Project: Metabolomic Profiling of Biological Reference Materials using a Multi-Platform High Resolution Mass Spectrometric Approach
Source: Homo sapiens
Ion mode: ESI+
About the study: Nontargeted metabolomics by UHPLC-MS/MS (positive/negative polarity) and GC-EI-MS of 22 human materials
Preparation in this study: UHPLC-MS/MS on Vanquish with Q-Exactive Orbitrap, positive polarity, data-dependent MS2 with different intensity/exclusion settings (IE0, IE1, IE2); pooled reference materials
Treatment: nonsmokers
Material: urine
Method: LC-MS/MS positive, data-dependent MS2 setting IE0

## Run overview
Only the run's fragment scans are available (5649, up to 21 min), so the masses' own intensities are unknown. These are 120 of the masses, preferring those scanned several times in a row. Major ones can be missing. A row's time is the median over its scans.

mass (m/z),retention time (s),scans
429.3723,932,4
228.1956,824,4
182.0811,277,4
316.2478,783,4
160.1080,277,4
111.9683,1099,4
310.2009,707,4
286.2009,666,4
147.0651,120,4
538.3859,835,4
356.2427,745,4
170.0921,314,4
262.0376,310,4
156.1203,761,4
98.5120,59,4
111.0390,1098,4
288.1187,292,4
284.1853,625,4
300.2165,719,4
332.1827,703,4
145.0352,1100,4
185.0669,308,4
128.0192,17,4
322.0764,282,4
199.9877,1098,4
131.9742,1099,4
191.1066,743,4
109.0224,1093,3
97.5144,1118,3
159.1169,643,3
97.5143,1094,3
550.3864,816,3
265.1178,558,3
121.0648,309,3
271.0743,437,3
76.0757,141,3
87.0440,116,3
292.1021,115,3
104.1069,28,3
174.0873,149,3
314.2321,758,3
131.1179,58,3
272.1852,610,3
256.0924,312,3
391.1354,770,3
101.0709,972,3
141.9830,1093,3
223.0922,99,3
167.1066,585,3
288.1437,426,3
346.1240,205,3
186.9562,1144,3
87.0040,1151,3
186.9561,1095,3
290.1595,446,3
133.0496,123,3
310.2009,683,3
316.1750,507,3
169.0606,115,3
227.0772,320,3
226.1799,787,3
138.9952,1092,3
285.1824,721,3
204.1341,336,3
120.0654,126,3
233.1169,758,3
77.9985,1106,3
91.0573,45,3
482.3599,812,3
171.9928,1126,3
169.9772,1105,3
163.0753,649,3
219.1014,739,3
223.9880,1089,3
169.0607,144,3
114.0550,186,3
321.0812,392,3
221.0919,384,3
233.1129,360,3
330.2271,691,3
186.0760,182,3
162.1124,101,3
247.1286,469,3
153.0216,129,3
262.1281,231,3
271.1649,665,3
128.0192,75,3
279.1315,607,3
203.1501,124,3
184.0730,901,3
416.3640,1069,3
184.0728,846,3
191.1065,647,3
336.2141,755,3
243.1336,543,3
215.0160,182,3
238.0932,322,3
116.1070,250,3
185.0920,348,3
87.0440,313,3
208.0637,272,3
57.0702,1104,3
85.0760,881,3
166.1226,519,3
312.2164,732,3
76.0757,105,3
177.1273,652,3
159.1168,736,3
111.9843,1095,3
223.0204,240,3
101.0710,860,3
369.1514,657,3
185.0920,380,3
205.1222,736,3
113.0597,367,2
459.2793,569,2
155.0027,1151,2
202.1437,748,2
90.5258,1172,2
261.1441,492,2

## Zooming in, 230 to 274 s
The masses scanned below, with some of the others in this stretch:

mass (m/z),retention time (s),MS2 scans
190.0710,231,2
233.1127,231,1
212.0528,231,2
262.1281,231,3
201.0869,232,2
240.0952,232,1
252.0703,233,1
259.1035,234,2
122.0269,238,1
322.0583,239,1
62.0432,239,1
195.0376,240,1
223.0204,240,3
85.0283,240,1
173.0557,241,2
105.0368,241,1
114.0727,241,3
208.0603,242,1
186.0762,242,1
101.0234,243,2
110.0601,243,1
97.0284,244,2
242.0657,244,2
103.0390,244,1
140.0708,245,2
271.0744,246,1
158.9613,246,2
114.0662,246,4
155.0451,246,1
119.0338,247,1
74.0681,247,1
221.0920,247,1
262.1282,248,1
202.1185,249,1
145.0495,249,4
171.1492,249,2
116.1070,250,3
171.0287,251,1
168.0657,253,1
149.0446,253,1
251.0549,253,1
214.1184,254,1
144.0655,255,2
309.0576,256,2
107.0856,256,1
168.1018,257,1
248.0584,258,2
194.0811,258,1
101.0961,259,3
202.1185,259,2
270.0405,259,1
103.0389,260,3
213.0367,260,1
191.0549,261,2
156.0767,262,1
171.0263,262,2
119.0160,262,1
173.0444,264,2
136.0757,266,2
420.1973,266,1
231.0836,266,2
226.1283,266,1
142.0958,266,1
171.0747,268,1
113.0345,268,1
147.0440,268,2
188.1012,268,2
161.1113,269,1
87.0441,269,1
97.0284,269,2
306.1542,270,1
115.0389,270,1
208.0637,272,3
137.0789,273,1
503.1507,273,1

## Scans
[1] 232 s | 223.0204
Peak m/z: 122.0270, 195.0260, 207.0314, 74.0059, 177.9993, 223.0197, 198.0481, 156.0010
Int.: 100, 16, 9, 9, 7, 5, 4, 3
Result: Ion C6H11N2O3S2+, likely [M+H]+ of C6H10N2O3S2; structure open.
Annotated peaks: 74.0059 C2H4NS+ (loss of C4H7NO3S); 122.0270 C3H8NO2S+ (loss of C3H3NOS); 177.9993 C5H8NO2S2+ (loss of CH3NO); 195.0260 C5H11N2O2S2+ (loss of CO); 223.0197 C6H11N2O3S2+ precursor
Chance of each structure: 3,8-diamino-1,5,6-oxadithionane-2,9-dione, NC1CSSCC(N)C(=O)OC1=O as [M+H]+ (19%); 7-amino-6-oxo-1,2,5-dithiazocane-4-carboxylic acid, NC1CSSCC(C(=O)O)NC1=O as [M+H]+ (18%); Cystine, NC(CSSCC(N)C(=O)O)C(=O)O as [M+H-H2O]+ (8%); something else (55%)

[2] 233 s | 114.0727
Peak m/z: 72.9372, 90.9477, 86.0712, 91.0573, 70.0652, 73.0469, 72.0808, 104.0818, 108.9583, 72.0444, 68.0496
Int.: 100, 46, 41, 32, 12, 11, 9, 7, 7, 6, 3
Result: No confident formula. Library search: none.

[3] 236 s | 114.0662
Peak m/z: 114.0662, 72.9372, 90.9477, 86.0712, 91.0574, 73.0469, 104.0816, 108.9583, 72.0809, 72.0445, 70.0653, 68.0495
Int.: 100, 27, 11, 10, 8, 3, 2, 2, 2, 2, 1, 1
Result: The ion is C4H8N3O+. A better scan would help confirm this.

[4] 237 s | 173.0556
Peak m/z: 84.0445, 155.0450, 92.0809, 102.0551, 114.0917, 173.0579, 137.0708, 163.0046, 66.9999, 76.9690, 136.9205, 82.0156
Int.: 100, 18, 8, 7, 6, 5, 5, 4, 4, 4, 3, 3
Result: Ion C6H9N2O4+, likely [M+H]+ of C6H8N2O4; structure open.
Annotated peaks: 84.0445 C4H6NO+ (loss of C2H3NO3); 102.0551 C4H8NO2+ (loss of C2HNO2); 155.0450 C6H7N2O3+ (loss of H2O)
Chance of each structure: hydantoin-5-propionic acid, O=C(O)CCC1NC(=O)NC1=O as [M+H]+ (25%); N-carbamyl-glutamine, NC(=O)NC(CCC(=O)O)C(=O)O as [M+H-H2O]+ (4%); something else (71%)

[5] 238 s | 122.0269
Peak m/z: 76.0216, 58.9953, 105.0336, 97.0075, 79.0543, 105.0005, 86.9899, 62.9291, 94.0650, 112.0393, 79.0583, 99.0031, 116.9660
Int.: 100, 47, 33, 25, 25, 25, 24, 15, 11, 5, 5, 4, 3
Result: Precursor loses NH3 to 105.0005, H2O + NH3 to 86.9899, CH2O2 to 76.0216. No confident formula. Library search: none.

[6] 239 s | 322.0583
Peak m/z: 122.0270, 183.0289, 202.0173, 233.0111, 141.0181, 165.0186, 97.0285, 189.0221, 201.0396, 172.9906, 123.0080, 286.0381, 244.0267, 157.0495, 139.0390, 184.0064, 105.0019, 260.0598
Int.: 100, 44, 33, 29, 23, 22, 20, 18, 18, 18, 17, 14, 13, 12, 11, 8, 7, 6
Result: Precursor loses 2 H2O to 286.0381. Formula candidates: C11H16NO8S+, score 0.74. Assuming C11H16NO8S+: assigned ions: 286.0381 C11H12NO6S+, 244.0267 C9H10NO5S+, 233.0111 C8H9O6S+, 202.0173 C7H8NO4S+, 201.0396 C8H9O6+, 189.0221 C7H9O4S+, 184.0064 C7H6NO3S+, 183.0289 C8H7O5+, 172.9906 C6H5O4S+, 165.0186 C8H5O4+, 157.0495 C7H9O4+, 141.0181 C6H5O4+, 139.0390 C7H7O3+, 122.0270 C3H8NO2S+, 97.0285 C5H5O2+. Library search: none.

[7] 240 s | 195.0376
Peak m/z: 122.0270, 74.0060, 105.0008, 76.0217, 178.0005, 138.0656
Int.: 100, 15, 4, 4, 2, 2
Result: Elutes with scan 4, and together they fit one molecule, C6H8N2O4, as [M+H]+ there and [M+Na]+ here. That would make the ion C6H8N2NaO4+.

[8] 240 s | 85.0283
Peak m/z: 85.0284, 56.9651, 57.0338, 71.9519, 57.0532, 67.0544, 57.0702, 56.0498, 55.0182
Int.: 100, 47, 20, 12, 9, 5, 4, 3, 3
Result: Ion C4H5O2+, likely [M+H]+ of C4H4O2; structure open.

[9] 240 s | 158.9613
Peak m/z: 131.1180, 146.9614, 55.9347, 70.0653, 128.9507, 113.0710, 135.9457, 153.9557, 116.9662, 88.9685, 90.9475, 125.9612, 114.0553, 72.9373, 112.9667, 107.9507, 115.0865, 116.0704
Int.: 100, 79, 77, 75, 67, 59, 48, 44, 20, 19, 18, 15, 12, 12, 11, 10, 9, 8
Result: Likely salt cluster ion.

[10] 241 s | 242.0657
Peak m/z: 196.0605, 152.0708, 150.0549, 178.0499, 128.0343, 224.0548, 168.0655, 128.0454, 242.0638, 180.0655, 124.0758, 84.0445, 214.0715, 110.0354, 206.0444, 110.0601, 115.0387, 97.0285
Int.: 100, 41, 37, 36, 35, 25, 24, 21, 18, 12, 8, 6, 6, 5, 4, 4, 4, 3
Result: The ion is C10H12NO6+.
Annotated peaks: 84.0445 C4H6NO+ (loss of C6H6O5); 124.0758 C7H10NO+ (loss of C3H2O5); 128.0343 C5H6NO3+ (loss of C5H6O3); 150.0549 C8H8NO2+ (loss of C2H4O4); 152.0708 C8H10NO2+ (loss of C2H2O4); 168.0655 C8H10NO3+ (loss of C2H2O3); 178.0499 C9H8NO3+ (loss of CH2O2 + H2O); 180.0655 C9H10NO3+ (loss of CH2O3); 196.0605 C9H10NO4+ (loss of CH2O2); 206.0444 C10H8NO4+ (loss of 2 H2O); 214.0715 C9H12NO5+ (loss of CO); 224.0548 C10H10NO5+ (loss of H2O); 242.0638 C10H12NO6+ precursor

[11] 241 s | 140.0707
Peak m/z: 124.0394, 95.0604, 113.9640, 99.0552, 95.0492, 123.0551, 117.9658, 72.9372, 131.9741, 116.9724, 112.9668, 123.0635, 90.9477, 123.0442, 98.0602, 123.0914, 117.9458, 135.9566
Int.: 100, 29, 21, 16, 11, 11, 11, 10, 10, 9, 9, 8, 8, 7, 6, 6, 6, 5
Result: The ion is C7H10NO2+.
Annotated peaks: 95.0492 C6H7O+ (loss of CH3NO); 98.0602 C5H8NO+ (loss of C2H2O); 123.0442 C7H7O2+ (loss of NH3); 124.0394 C6H6NO2+ (loss of CH4)

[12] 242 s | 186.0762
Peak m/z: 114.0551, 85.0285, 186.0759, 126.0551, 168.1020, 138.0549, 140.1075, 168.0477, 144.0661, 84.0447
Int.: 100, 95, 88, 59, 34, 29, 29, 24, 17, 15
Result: The ion is C8H12NO4+.
Annotated peaks: 84.0447 C4H6NO+ (loss of C4H6O3); 85.0285 C4H5O2+ (loss of C4H7NO2); 114.0551 C5H8NO2+ (loss of C3H4O2); 126.0551 C6H8NO2+ (loss of C2H4O2); 138.0549 C7H8NO2+ (loss of CH4O2); 144.0661 C6H10NO3+ (loss of C2H2O); 186.0759 C8H12NO4+ precursor

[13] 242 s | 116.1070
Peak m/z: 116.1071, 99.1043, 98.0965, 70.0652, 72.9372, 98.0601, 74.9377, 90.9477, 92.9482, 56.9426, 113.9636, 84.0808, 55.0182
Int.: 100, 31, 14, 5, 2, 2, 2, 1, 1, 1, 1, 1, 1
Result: The ion is C6H14NO+.
Annotated peaks: 70.0652 C4H8N+ (loss of C2H6O); 98.0965 C6H12N+ (loss of H2O); 116.1071 C6H14NO+ precursor

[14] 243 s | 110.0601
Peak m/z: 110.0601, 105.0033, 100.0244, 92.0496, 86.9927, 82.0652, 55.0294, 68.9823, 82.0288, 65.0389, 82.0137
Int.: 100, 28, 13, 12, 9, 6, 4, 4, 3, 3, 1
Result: The ion is C6H8NO+. A better scan would help confirm this.

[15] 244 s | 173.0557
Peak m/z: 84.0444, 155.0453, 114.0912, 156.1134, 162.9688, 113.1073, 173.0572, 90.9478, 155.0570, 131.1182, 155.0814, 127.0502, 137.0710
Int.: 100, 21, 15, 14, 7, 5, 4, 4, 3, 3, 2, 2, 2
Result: Ion C6H9N2O4+, likely [M+H]+ of C6H8N2O4; structure open.
Annotated peaks: 84.0444 C4H6NO+ (loss of C2H3NO3); 155.0453 C6H7N2O3+ (loss of H2O); 173.0572 C6H9N2O4+ precursor
Chance of each structure for C6H8N2O4 [M+H]+: hydantoin-5-propionic acid, O=C(O)CCC1NC(=O)NC1=O (39%); something else (61%)

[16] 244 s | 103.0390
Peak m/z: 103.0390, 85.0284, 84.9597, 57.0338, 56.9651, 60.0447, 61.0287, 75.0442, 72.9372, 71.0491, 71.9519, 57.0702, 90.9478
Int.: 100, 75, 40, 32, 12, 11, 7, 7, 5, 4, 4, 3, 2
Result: Ion C4H7O3+, likely [M+H]+ of C4H6O3; structure open.
Annotated peaks: 57.0338 C3H5O+ (loss of CH2O2); 61.0287 C2H5O2+ (loss of C2H2O); 75.0442 C3H7O2+ (loss of CO); 85.0284 C4H5O2+ (loss of H2O); 103.0390 C4H7O3+ precursor
Chance of each structure for C4H6O3 [M+H]+: Acetoacetic acid, CC(=O)CC(=O)O (9%); O=C1CC(O)CO1 (6%); 3,4-dihydroxybut-3-en-2-one, CC(=O)C(O)=CO (5%); something else (80%)

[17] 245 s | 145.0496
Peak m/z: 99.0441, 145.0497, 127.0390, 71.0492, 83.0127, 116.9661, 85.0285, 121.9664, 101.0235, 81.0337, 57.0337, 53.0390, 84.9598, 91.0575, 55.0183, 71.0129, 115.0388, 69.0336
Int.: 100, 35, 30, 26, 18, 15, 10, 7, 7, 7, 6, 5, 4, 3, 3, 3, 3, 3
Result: Level 3: related to the [M+H-H2O]+ ion of Monomethyl glutaric acid, COC(=O)CCCC(=O)O, with +O (+15.9949 Da). That gives C6H9O4+. The link is tentative.
Annotated peaks: 53.0390 C4H5+ (loss of C2H4O4); 55.0183 C3H3O+ (loss of C3H6O3); 57.0337 C3H5O+ (loss of C3H4O3); 69.0336 C4H5O+ (loss of C2H4O3); 71.0129 C3H3O2+ (loss of C3H6O2); 71.0492 C4H7O+ (loss of C2H2O3); 81.0337 C5H5O+ (loss of CH2O2 + H2O); 85.0285 C4H5O2+ (loss of C2H4O2); 99.0441 C5H7O2+ (loss of CH2O2); 101.0235 C4H5O3+ (loss of C2H4O); 115.0388 C5H7O3+ (loss of CH2O); 127.0390 C6H7O3+ (loss of H2O); 145.0497 C6H9O4+ precursor

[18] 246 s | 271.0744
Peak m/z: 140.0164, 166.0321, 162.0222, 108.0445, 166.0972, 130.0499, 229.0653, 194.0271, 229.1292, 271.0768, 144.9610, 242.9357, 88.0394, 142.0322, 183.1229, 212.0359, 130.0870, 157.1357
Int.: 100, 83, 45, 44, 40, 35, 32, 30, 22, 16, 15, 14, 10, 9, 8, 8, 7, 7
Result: Ion C11H15N2O4S+, likely [M+H]+ of C11H14N2O4S; structure open.
Annotated peaks: 88.0394 C3H6NO2+ (loss of C8H9NO2S); 108.0445 C6H6NO+ (loss of C5H9NO3S); 130.0499 C5H8NO3+ (loss of C6H7NOS); 130.0870 C6H12NO2+ (loss of C5H3NO2S); 140.0164 C6H6NOS+ (loss of C5H9NO3); 142.0322 C6H8NOS+ (loss of C5H7NO3); 162.0222 C5H8NO3S+ (loss of C6H7NO); 166.0321 C8H8NOS+ (loss of C3H7NO3); 194.0271 C9H8NO2S+ (loss of C2H7NO2); 271.0768 C11H15N2O4S+ precursor
Chance of each structure for C11H14N2O4S [M+H]+: 3-(Cystein-S-yl)paracetamol, CC(=O)Nc1ccc(O)c(SCC(N)C(=O)O)c1 (29%); CC(=O)Nc1ccc(O)cc1SCC(N)C(=O)O (12%); something else (59%)

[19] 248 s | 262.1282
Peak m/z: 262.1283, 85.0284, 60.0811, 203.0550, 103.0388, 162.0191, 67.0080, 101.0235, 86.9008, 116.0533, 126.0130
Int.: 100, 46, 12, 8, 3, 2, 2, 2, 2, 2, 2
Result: Fragments are those of a acylcarnitine. Mass fits CAR 4:1;O2, C11H19NO6, as [M+H]+. The places of the oxygens and of any double bond are not determined.
Annotated peaks: 60.0811 C3H10N+; 85.0284 C4H5O2+ (loss of C7H15NO4); 101.0235 C4H5O3+ (loss of C7H15NO3); 103.0388 C4H7O3+ (loss of C7H13NO3); 203.0550 C8H11O6+ (loss of C3H9N); 262.1283 C11H20NO6+ precursor

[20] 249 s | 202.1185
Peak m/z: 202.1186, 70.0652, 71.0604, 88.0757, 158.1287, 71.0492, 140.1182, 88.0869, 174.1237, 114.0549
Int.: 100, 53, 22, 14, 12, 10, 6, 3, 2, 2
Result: Formula C8H15N3O3, ion [M+H]+. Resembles 2-Oxo-5-(3,3-dimethylguanidine-1-yl)pentanoic acid (CN(C)C(=N)NCCCC(=O)C(=O)O) but not peak for peak; possibly an isomer.
Annotated peaks: 70.0652 C4H8N+ (loss of C4H8N2O3); 71.0604 C3H7N2+ (loss of C5H9NO3); 88.0869 C3H10N3+ (loss of C5H6O3); 114.0549 C5H8NO2+ (loss of C3H8N2O); 140.1182 C7H14N3+ (loss of CH2O3); 158.1287 C7H16N3O+ (loss of CO2); 174.1237 C7H16N3O2+ (loss of CO); 202.1186 C8H16N3O3+ precursor

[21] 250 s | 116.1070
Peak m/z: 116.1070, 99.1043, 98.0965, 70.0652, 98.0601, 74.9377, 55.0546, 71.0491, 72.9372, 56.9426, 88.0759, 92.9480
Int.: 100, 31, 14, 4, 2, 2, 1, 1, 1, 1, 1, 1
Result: The ion is C6H14NO+.
Annotated peaks: 55.0546 C4H7+ (loss of C2H7NO); 70.0652 C4H8N+ (loss of C2H6O); 71.0491 C4H7O+ (loss of C2H7N); 98.0965 C6H12N+ (loss of H2O); 116.1070 C6H14NO+ precursor

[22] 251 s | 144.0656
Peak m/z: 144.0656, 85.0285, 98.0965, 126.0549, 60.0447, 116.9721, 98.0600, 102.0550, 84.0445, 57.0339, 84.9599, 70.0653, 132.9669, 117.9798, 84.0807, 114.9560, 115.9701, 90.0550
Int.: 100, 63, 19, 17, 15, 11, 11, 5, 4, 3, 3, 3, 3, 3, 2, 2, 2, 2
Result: The ion is C6H10NO3+.
Annotated peaks: 57.0339 C3H5O+ (loss of C3H5NO2); 60.0447 C2H6NO+ (loss of C4H4O2); 70.0653 C4H8N+ (loss of C2H2O3); 84.0445 C4H6NO+ (loss of C2H4O2); 85.0285 C4H5O2+ (loss of C2H5NO); 98.0600 C5H8NO+ (loss of CH2O2); 102.0550 C4H8NO2+ (loss of C2H2O); 126.0549 C6H8NO2+ (loss of H2O); 144.0656 C6H10NO3+ precursor

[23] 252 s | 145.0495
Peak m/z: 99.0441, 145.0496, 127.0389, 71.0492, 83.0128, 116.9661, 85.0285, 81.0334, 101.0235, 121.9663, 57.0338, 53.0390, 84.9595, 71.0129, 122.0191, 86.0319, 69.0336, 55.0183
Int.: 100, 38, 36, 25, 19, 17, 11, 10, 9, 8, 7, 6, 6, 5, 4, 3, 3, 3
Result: The ion is C6H9O4+.
Annotated peaks: 53.0390 C4H5+ (loss of C2H4O4); 57.0338 C3H5O+ (loss of C3H4O3); 71.0129 C3H3O2+ (loss of C3H6O2); 71.0492 C4H7O+ (loss of C2H2O3); 81.0334 C5H5O+ (loss of CH2O2 + H2O); 83.0128 C4H3O2+ (loss of C2H6O2); 85.0285 C4H5O2+ (loss of C2H4O2); 99.0441 C5H7O2+ (loss of CH2O2); 101.0235 C4H5O3+ (loss of C2H4O); 127.0389 C6H7O3+ (loss of H2O); 145.0496 C6H9O4+ precursor

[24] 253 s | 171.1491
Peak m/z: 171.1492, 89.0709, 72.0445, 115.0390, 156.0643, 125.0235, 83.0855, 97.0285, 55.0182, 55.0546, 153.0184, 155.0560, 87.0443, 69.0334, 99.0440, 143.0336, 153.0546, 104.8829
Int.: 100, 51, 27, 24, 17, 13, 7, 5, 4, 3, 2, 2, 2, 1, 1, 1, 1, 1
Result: Ion C9H19N2O+, likely [M+H]+ of C9H18N2O; structure open.
Annotated peaks: 55.0182 C3H3O+ (loss of C6H16N2); 55.0546 C4H7+ (loss of C5H12N2O); 72.0445 C3H6NO+ (loss of C6H13N); 83.0855 C6H11+ (loss of C3H8N2O); 89.0709 C3H9N2O+ (loss of C6H10); 171.1492 C9H19N2O+ precursor
Chance of each structure for C9H18N2O [M+H]+: 3-Cyclohexyl-1,1-dimethylurea, CN(C)C(=O)NC1CCCCC1 (13%); something else (87%)

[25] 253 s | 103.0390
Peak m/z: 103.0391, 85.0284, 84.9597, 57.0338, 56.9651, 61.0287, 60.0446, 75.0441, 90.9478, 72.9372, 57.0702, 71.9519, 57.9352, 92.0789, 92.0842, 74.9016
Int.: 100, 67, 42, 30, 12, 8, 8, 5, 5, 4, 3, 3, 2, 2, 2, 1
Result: Ion C4H7O3+, likely [M+H]+ of C4H6O3; structure open.
Annotated peaks: 57.0338 C3H5O+ (loss of CH2O2); 61.0287 C2H5O2+ (loss of C2H2O); 75.0441 C3H7O2+ (loss of CO); 85.0284 C4H5O2+ (loss of H2O); 103.0391 C4H7O3+ precursor
Chance of each structure for C4H6O3 [M+H]+: Acetoacetic acid, CC(=O)CC(=O)O (9%); O=C1CC(O)CO1 (6%); 3,4-dihydroxybut-3-en-2-one, CC(=O)C(O)=CO (5%); something else (80%)

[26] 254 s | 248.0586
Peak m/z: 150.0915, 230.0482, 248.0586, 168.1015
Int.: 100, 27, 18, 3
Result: Ion C9H14NO5S+, likely [M+H]+ of C9H13NO5S; structure open. Class: Organic sulfuric acids and derivatives.
Annotated peaks: 150.0915 C9H12NO+ (loss of H2O4S); 230.0482 C9H12NO4S+ (loss of H2O); 248.0586 C9H14NO5S+ precursor
Chance of each structure for C9H13NO5S [M+H]+: Phenylephrine 3-O-sulfate, CNCC(O)c1cccc(OS(=O)(=O)O)c1 (15%); something else (85%)

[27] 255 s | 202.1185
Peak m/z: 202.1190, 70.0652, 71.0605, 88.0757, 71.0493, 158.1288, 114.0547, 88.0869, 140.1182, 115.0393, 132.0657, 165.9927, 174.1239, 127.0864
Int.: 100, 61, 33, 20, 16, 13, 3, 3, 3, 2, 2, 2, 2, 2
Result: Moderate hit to 2-Oxo-5-(3,3-dimethylguanidine-1-yl)pentanoic acid, CN(C)C(=N)NCCCC(=O)C(=O)O; C8H15N3O3 as [M+H]+. The formula is firmer than the structure.
Annotated peaks: 70.0652 C4H8N+ (loss of C4H8N2O3); 71.0605 C3H7N2+ (loss of C5H9NO3); 88.0869 C3H10N3+ (loss of C5H6O3); 114.0547 C5H8NO2+ (loss of C3H8N2O); 115.0393 C5H7O3+ (loss of C3H9N3); 140.1182 C7H14N3+ (loss of CH2O3); 158.1288 C7H16N3O+ (loss of CO2); 174.1239 C7H16N3O2+ (loss of CO); 202.1190 C8H16N3O3+ precursor

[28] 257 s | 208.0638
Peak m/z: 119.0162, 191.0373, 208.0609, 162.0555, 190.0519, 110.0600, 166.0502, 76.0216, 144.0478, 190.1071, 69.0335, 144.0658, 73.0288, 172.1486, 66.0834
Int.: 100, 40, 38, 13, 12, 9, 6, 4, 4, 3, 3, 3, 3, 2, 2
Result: The ion is C7H14NO4S+.
Annotated peaks: 76.0216 C2H6NS+ (loss of C5H8O4); 110.0600 C6H8NO+; 119.0162 C4H7O2S+ (loss of C3H7NO2); 191.0373 C7H11O4S+ (loss of NH3)

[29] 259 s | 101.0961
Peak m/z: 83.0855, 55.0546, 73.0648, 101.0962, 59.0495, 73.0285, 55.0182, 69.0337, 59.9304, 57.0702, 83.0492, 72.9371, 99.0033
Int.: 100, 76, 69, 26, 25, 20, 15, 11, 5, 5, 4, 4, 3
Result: Ion C6H13O+, likely [M+H]+ of C6H12O; structure open.
Annotated peaks: 55.0546 C4H7+ (loss of C2H6O); 57.0702 C4H9+ (loss of C2H4O); 59.0495 C3H7O+ (loss of C3H6); 73.0648 C4H9O+ (loss of C2H4); 83.0855 C6H11+ (loss of H2O); 101.0962 C6H13O+ precursor

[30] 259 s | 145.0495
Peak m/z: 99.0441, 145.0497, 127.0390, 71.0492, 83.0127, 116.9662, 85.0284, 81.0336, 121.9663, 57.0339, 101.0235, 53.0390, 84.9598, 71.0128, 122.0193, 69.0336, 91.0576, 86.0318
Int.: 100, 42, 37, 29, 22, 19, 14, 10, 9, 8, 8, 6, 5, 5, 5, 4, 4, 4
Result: The ion is C6H9O4+.
Annotated peaks: 53.0390 C4H5+ (loss of C2H4O4); 57.0339 C3H5O+ (loss of C3H4O3); 69.0336 C4H5O+ (loss of C2H4O3); 71.0128 C3H3O2+ (loss of C3H6O2); 71.0492 C4H7O+ (loss of C2H2O3); 81.0336 C5H5O+ (loss of CH2O2 + H2O); 83.0127 C4H3O2+ (loss of C2H6O2); 85.0284 C4H5O2+ (loss of C2H4O2); 99.0441 C5H7O2+ (loss of CH2O2); 101.0235 C4H5O3+ (loss of C2H4O); 127.0390 C6H7O3+ (loss of H2O); 145.0497 C6H9O4+ precursor

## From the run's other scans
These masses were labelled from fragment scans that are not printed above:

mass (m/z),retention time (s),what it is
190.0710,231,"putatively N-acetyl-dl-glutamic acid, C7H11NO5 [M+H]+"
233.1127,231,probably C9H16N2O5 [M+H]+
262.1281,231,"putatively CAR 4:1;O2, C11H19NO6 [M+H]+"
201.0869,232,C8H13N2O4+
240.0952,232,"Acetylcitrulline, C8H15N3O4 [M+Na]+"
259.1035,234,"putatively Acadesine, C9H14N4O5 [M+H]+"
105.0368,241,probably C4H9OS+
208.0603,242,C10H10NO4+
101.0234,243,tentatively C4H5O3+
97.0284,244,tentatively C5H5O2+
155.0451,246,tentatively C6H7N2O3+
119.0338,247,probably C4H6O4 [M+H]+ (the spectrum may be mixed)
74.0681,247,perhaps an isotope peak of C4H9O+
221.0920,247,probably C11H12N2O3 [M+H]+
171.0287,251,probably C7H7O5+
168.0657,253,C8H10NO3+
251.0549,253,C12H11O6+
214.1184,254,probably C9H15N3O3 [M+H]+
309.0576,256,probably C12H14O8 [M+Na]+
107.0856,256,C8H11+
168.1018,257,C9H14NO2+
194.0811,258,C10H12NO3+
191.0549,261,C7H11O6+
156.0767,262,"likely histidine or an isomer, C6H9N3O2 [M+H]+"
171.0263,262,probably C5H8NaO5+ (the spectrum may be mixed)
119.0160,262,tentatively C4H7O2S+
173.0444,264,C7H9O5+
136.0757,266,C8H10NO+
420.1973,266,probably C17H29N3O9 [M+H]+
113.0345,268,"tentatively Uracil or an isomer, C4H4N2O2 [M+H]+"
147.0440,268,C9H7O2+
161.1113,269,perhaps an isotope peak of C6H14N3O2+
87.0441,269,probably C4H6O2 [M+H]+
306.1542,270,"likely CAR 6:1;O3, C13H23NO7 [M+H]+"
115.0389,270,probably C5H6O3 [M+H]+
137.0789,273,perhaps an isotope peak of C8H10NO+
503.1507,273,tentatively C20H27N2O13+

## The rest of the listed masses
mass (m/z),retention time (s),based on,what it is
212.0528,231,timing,probably [M+Na]+ of the molecule that gives 190.0710 (putatively N-acetyl-dl-glutamic acid)
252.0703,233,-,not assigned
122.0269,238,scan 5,not assigned
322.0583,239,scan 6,not assigned
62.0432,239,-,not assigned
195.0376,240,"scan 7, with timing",probably [M+Na]+ of the molecule that gives 173.0557 (C6H8N2O4)
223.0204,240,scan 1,probably C6H10N2O3S2 [M+H]+
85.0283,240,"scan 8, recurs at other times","probably C4H4O2 [M+H]+ (perhaps background, or a peak's tail)"
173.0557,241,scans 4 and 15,probably C6H8N2O4 [M+H]+
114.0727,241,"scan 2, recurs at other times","not assigned (perhaps background, or a peak's tail)"
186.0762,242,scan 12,C8H12NO4+
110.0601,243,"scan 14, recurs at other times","probably C6H8NO+ (perhaps background, or a peak's tail)"
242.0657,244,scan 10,C10H12NO6+
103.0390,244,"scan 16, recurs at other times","probably C4H6O3 [M+H]+ (perhaps background, or a peak's tail)"
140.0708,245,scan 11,C7H10NO2+
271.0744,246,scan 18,probably C11H14N2O4S [M+H]+
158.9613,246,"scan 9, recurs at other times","probably a salt cluster ion (perhaps background, or a peak's tail)"
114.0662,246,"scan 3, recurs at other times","probably C4H8N3O+ (perhaps background, or a peak's tail)"
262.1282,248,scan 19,"CAR 4:1;O2, C11H19NO6 [M+H]+"
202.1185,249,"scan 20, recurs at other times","tentatively 2-Oxo-5-(3,3-dimethylguanidine-1-yl)pentanoic acid or an isomer, C8H15N3O3 [M+H]+ (perhaps background, or a peak's tail)"
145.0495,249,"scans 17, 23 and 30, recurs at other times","C6H9O4+ (perhaps background, or a peak's tail)"
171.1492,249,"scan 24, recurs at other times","probably C9H18N2O [M+H]+ (perhaps background, or a peak's tail)"
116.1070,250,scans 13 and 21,C6H14NO+
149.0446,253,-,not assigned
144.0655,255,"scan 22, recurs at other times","C6H10NO3+ (perhaps background, or a peak's tail)"
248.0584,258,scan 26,probably C9H13NO5S [M+H]+
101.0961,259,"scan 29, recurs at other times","probably C6H12O [M+H]+ (perhaps background, or a peak's tail)"
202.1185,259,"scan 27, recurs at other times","tentatively 2-Oxo-5-(3,3-dimethylguanidine-1-yl)pentanoic acid or an isomer, C8H15N3O3 [M+H]+ (perhaps background, or a peak's tail)"
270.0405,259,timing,probably [M+Na]+ of the molecule that gives 248.0584 (C9H13NO5S)
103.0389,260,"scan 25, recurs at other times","probably C4H6O3 [M+H]+ (perhaps background, or a peak's tail)"
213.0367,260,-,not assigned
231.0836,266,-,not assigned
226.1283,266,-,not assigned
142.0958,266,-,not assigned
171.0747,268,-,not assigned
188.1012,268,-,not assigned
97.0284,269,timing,probably [M+H-H2O]+ of the molecule that gives 115.0389 (C5H6O3)
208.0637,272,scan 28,C7H14NO4S+

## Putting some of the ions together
- At 231 s, 2 masses probably come from one molecule, putatively N-acetyl-dl-glutamic acid (C7H11NO5): 190.0710 [M+H]+ and 212.0528 [M+Na]+.
- At 241 s, 2 masses probably come from one molecule, C6H8N2O4: 173.0557 [M+H]+ and 195.0376 [M+Na]+.
- At 258 s, 2 masses probably come from one molecule, C9H13NO5S: 248.0584 [M+H]+ and 270.0405 [M+Na]+.
- At 270 s, 2 masses probably come from one molecule, C5H6O3: 115.0389 [M+H]+ and 97.0284 [M+H-H2O]+.